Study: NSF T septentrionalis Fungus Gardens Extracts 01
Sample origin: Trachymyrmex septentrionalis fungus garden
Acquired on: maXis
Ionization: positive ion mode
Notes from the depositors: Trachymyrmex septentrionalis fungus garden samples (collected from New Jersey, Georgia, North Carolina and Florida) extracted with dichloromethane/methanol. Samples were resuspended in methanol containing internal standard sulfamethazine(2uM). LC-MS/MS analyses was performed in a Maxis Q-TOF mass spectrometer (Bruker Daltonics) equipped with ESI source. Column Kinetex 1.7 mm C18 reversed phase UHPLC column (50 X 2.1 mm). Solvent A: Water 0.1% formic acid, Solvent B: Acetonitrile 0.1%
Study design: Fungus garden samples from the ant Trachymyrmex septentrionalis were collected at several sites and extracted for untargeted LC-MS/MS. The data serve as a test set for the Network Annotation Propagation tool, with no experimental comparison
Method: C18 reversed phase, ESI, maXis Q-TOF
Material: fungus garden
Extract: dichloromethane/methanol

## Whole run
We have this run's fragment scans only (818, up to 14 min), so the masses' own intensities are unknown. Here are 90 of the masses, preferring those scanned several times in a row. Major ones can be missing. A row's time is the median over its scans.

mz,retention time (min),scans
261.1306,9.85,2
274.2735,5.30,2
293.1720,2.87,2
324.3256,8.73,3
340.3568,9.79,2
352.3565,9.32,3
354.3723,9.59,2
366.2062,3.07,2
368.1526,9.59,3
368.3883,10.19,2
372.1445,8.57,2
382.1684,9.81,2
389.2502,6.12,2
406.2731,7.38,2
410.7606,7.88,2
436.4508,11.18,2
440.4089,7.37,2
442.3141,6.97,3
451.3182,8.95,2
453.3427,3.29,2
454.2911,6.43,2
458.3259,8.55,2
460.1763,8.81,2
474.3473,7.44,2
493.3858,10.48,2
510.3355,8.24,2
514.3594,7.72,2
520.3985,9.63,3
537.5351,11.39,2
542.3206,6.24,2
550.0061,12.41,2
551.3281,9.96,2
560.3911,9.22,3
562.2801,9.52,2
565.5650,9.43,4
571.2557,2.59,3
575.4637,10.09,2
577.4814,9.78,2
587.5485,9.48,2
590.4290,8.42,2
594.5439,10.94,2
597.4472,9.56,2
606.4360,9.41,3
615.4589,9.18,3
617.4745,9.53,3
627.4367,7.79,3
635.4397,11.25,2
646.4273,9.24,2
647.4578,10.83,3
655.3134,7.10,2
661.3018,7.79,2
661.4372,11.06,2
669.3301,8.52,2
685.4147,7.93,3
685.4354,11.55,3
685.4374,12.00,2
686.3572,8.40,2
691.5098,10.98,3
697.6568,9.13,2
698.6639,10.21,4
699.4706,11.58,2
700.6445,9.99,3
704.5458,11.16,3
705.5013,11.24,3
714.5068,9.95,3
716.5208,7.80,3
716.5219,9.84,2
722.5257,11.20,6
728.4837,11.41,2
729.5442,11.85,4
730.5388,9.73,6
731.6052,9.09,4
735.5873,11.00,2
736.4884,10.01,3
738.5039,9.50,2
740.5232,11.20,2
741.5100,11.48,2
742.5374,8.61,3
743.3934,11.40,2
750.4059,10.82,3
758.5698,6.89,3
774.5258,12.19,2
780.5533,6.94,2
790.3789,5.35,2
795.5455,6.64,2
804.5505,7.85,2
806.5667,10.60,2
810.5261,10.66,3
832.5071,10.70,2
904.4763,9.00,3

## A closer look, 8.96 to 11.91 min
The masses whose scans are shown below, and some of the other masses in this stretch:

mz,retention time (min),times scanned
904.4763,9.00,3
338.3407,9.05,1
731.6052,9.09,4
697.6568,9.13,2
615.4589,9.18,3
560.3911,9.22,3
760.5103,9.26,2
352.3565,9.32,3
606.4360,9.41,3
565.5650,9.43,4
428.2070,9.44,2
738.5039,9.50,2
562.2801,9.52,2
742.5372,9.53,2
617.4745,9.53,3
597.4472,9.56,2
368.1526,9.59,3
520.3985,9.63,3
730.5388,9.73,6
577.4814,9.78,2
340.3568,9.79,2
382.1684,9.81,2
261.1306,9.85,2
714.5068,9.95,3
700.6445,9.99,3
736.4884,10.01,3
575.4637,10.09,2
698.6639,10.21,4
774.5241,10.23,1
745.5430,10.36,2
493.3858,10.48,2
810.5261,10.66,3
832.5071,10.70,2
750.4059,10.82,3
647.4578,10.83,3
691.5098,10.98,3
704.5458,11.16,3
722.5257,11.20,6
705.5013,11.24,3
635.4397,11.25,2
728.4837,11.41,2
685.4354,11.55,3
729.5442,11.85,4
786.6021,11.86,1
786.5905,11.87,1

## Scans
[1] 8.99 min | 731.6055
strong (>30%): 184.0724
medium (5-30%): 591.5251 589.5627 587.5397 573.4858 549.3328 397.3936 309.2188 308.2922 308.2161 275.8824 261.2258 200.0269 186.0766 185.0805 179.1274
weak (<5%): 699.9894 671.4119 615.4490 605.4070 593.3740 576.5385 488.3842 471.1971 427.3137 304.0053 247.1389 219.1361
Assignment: [M+H]+ of SM 36:1;O2, C41H83N2O6P (rule-based lipid annotation).
Assigned peaks: 184.0724 C5H15NO4P+; 309.2188 C15H34O4P+; 488.3842 C27H55NO4P+

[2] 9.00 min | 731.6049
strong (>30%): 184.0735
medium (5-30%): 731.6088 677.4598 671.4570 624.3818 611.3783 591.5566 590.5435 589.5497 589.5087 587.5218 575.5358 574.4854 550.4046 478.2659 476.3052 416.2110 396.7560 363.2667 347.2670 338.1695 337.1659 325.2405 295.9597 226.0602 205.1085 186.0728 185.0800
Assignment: SM 36:1;O2, C41H83N2O6P, [M+H]+; sphingomyelin by its class-specific fragments.
Assigned peaks: 184.0735 C5H15NO4P+; 591.5566 C34H76N2O3P+; 731.6088 precursor

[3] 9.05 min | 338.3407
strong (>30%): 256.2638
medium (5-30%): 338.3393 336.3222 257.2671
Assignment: Ion C22H44NO+, likely [M+H]+ of C22H43NO; structure open. (p = 0.99).
Assigned peaks: 256.2638 C16H34NO+ loss of C6H10; 338.3393 precursor
Possible structures for C22H43NO [M+H]+ (probability): N-cyclohexylhexadecanamide, CCCCCCCCCCCCCCCC(=O)NC1CCCCC1: 59%; not listed: 41%

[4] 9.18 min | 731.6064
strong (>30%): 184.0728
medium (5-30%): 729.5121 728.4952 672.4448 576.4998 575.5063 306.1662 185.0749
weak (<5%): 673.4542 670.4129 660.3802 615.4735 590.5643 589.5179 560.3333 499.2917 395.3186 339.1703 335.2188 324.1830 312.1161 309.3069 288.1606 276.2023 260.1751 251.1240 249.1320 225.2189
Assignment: Level 3: SM 36:1;O2 | C41H83N2O6P | [M+H]+.
Assigned peaks: 184.0728 C5H15NO4P+

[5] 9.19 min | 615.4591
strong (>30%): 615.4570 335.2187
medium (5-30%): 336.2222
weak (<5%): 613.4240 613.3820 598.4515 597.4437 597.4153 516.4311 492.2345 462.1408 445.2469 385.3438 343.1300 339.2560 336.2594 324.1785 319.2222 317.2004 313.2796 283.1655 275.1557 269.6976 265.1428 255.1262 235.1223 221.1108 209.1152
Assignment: The ion is C36H64NaO6+. (p = 0.93).
Assigned peaks: 209.1152 C10H18NaO3+; 265.1428 C15H21O4+; 283.1655 C17H24NaO2+; 335.2187 C18H32NaO4+; 385.3438 C25H46NaO+; 615.4570 precursor

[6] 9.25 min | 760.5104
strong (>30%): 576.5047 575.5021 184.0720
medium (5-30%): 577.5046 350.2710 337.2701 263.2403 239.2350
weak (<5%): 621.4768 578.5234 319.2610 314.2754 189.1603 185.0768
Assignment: [M+H]+ of PS 34:2, C40H74NO10P (rule-based lipid annotation).
Assigned peaks: 575.5021 C37H67O4+

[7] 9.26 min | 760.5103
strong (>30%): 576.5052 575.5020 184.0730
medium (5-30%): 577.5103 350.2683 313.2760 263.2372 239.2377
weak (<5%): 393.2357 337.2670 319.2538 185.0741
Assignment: Fragments are those of a phosphatidylserine. Mass fits PS 34:2, C40H74NO10P, as [M+H]+.
Assigned peaks: 239.2377 C16H31O+; 263.2372 C18H31O+; 313.2760 C22H35N+•; 350.2683 C21H36NO3+; 575.5020 C37H67O4+

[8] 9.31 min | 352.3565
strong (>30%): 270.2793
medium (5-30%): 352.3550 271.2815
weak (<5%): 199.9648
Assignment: Ion C23H46NO+, likely [M+H]+ of C23H45NO; structure open. (p = 0.91).
Assigned peaks: 270.2793 C17H36NO+ loss of C6H10; 352.3550 precursor
Possible structures for C23H45NO [M+H]+ (probability): N-cyclohexylheptadecanamide, CCCCCCCCCCCCCCCCC(=O)NC1CCCCC1: 25%; CCCCCCCCCCCCCCCC(=O)N(C)C1CCCCC1 (in silico): 4%; not listed: 71%

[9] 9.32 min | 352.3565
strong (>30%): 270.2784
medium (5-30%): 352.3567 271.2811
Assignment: Ion C23H46NO+, likely [M+H]+ of C23H45NO; structure open. (p = 0.91).
Assigned peaks: 270.2784 C17H36NO+ loss of C6H10; 352.3567 precursor
Possible structures for C23H45NO [M+H]+ (probability): N-cyclohexylheptadecanamide, CCCCCCCCCCCCCCCCC(=O)NC1CCCCC1: 25%; CCCCCCCCCCCCCCCC(=O)N(C)C1CCCCC1 (in silico): 4%; not listed: 71%

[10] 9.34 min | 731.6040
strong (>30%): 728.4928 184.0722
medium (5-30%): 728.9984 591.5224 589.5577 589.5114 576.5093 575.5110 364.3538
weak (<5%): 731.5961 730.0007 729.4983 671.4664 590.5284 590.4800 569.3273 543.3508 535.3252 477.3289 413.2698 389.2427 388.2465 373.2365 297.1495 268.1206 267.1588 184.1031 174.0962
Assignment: SM 36:1;O2, C41H83N2O6P, [M+H]+; sphingomyelin by its class-specific fragments.
Assigned peaks: 184.0722 C5H15NO4P+; 576.5093 C33H71NO4P+; 591.5224 C33H72N2O4P+

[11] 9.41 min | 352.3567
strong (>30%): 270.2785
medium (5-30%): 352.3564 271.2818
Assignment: Ion C23H46NO+, likely [M+H]+ of C23H45NO; structure open. (p = 0.91).
Assigned peaks: 270.2785 C17H36NO+ loss of C6H10; 352.3564 precursor
Possible structures for C23H45NO [M+H]+ (probability): N-cyclohexylheptadecanamide, CCCCCCCCCCCCCCCCC(=O)NC1CCCCC1: 25%; CCCCCCCCCCCCCCCC(=O)N(C)C1CCCCC1 (in silico): 4%; not listed: 71%

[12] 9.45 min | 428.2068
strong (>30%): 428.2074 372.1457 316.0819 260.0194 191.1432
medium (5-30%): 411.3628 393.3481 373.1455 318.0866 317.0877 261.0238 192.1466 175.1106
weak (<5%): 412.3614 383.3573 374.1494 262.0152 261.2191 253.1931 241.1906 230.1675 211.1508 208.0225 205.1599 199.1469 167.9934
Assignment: Ion C25H34NOS2+, likely [M+H]+ of C25H33NOS2; structure open. (p = 0.95). Likely class: Benzothiazoles.
Assigned peaks: 175.1106 C12H15O+; 191.1432 C13H19O+; 260.0194 C13H10NOS2+; 316.0819 C17H18NOS2+; 372.1457 C21H26NOS2+ loss of C4H8; 428.2074 precursor

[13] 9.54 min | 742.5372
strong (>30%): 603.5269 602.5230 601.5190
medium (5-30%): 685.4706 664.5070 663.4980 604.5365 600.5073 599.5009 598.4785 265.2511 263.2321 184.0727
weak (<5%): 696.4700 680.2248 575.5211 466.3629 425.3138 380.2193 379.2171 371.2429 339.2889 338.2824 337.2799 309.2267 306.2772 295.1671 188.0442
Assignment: The ion is C41H77NO8P+. (p = 0.99). Likely class: Glycerophospholipids.
Assigned peaks: 184.0727 C5H15NO4P+; 265.2511 C18H33O+; 295.1671 C13H28O5P+; 339.2889 C21H39O3+; 466.3629 C24H53NO5P+; 598.4785 C31H69NO7P+; 599.5009 C39H67O4+; 601.5190 C39H69O4+; 664.5070 C39H71NO5P+ loss of C2H6O3

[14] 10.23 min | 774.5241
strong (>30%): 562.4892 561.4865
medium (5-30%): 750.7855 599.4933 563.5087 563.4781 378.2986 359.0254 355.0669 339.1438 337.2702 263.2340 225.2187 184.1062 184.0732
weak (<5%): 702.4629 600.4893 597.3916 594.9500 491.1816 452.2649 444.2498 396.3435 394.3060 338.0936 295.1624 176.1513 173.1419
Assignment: Ion formula probably C41H77NO10P+. This scan alone may not settle the call. (p = 0.70).
Assigned peaks: 184.0732 C5H15NO4P+; 338.0936 C19H17NO3P+; 339.1438 C17H23O7+; 378.2986 C23H40NO3+; 444.2498 C22H39NO6P+; 452.2649 C24H38NO7+; 561.4865 C36H65O4+; 563.4781 C32H68O5P+; 597.3916 C33H58O7P+

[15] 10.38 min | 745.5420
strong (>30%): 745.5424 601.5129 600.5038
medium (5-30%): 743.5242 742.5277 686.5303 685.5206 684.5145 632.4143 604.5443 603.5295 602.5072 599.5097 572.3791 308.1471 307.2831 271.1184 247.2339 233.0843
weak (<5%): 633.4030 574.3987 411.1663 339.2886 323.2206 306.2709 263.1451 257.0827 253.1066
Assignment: Mass differences fit C2H4O2 to 685.5206.

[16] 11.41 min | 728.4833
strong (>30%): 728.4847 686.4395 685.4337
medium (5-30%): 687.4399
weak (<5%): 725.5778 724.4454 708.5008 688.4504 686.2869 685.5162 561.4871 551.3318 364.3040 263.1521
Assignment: Tentative formulas, best first: C39H71NO9P+, score 0.15.

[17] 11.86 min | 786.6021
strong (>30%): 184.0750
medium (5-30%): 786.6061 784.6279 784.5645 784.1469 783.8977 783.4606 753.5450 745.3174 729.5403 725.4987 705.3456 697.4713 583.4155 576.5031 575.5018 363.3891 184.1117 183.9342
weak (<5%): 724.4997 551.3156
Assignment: Ion formula probably C44H85NO8P+. (p = 0.74).
Assigned peaks: 184.0750 C12H10NO+; 184.1117 C13H14N+; 575.5018 C37H67O4+; 729.5403 C41H78O8P+ loss of C3H7N; 786.6061 precursor

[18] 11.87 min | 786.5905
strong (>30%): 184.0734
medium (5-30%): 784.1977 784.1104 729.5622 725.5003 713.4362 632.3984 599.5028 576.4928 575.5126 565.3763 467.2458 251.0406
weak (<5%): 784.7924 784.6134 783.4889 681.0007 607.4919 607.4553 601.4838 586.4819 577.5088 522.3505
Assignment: Ion formula probably C44H83NO8P+. The selected precursor is its M+2 isotope peak. (p = 0.58)

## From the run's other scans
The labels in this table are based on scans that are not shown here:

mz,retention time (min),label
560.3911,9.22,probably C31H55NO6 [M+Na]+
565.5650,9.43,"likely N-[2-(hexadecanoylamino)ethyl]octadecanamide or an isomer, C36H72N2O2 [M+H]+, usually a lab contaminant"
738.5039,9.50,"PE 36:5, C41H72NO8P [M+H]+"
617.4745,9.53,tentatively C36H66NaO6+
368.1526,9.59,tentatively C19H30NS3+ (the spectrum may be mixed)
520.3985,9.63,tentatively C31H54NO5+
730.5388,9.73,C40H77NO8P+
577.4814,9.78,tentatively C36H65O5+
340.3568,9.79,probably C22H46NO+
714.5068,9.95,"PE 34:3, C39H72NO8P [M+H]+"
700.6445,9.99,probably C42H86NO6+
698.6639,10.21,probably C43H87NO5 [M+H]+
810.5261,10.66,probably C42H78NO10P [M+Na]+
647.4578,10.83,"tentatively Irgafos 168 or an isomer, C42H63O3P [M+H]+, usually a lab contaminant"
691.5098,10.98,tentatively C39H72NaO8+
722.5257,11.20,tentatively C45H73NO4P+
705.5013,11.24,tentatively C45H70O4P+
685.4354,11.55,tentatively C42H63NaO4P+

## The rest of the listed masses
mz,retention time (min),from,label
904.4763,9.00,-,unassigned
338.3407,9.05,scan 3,probably C22H43NO [M+H]+
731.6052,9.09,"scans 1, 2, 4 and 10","SM 36:1;O2, C41H83N2O6P [M+H]+"
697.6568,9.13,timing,probably [2M+Na]+ of the molecule that gives 338.3407 (C22H43NO)
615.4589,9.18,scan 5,C36H64NaO6+
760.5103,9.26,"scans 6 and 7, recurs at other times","PS 34:2, C40H74NO10P [M+H]+ (perhaps background, or a peak's tail)"
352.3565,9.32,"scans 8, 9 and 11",probably C23H45NO [M+H]+
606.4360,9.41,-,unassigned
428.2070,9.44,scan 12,probably C25H33NOS2 [M+H]+
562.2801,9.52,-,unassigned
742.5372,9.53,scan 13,C41H77NO8P+
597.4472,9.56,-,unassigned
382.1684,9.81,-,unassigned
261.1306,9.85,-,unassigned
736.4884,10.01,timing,probably [M+Na]+ of the molecule that gives 714.5068 (PE 34:3)
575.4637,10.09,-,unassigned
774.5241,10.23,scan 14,tentatively C41H77NO10P+
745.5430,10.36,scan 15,unassigned
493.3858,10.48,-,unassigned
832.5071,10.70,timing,probably [M+2Na-H]+ of the molecule that gives 810.5261 (C42H78NO10P)
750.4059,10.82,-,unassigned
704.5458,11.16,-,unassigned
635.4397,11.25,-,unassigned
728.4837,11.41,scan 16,unassigned
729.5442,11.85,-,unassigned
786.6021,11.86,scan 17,tentatively C44H85NO8P+
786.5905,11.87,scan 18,perhaps an isotope peak of C44H83NO8P+

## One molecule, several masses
- At 9.05 min, 2 masses probably come from one molecule, C22H43NO: 338.3407 [M+H]+ and 697.6568 [2M+Na]+.
- At 9.95 min, 2 masses probably come from one molecule, PE 34:3 (C39H72NO8P): 714.5068 [M+H]+ and 736.4884 [M+Na]+.
- At 10.66 min, 2 masses probably come from one molecule, C42H78NO10P: 810.5261 [M+Na]+ and 832.5071 [M+2Na-H]+.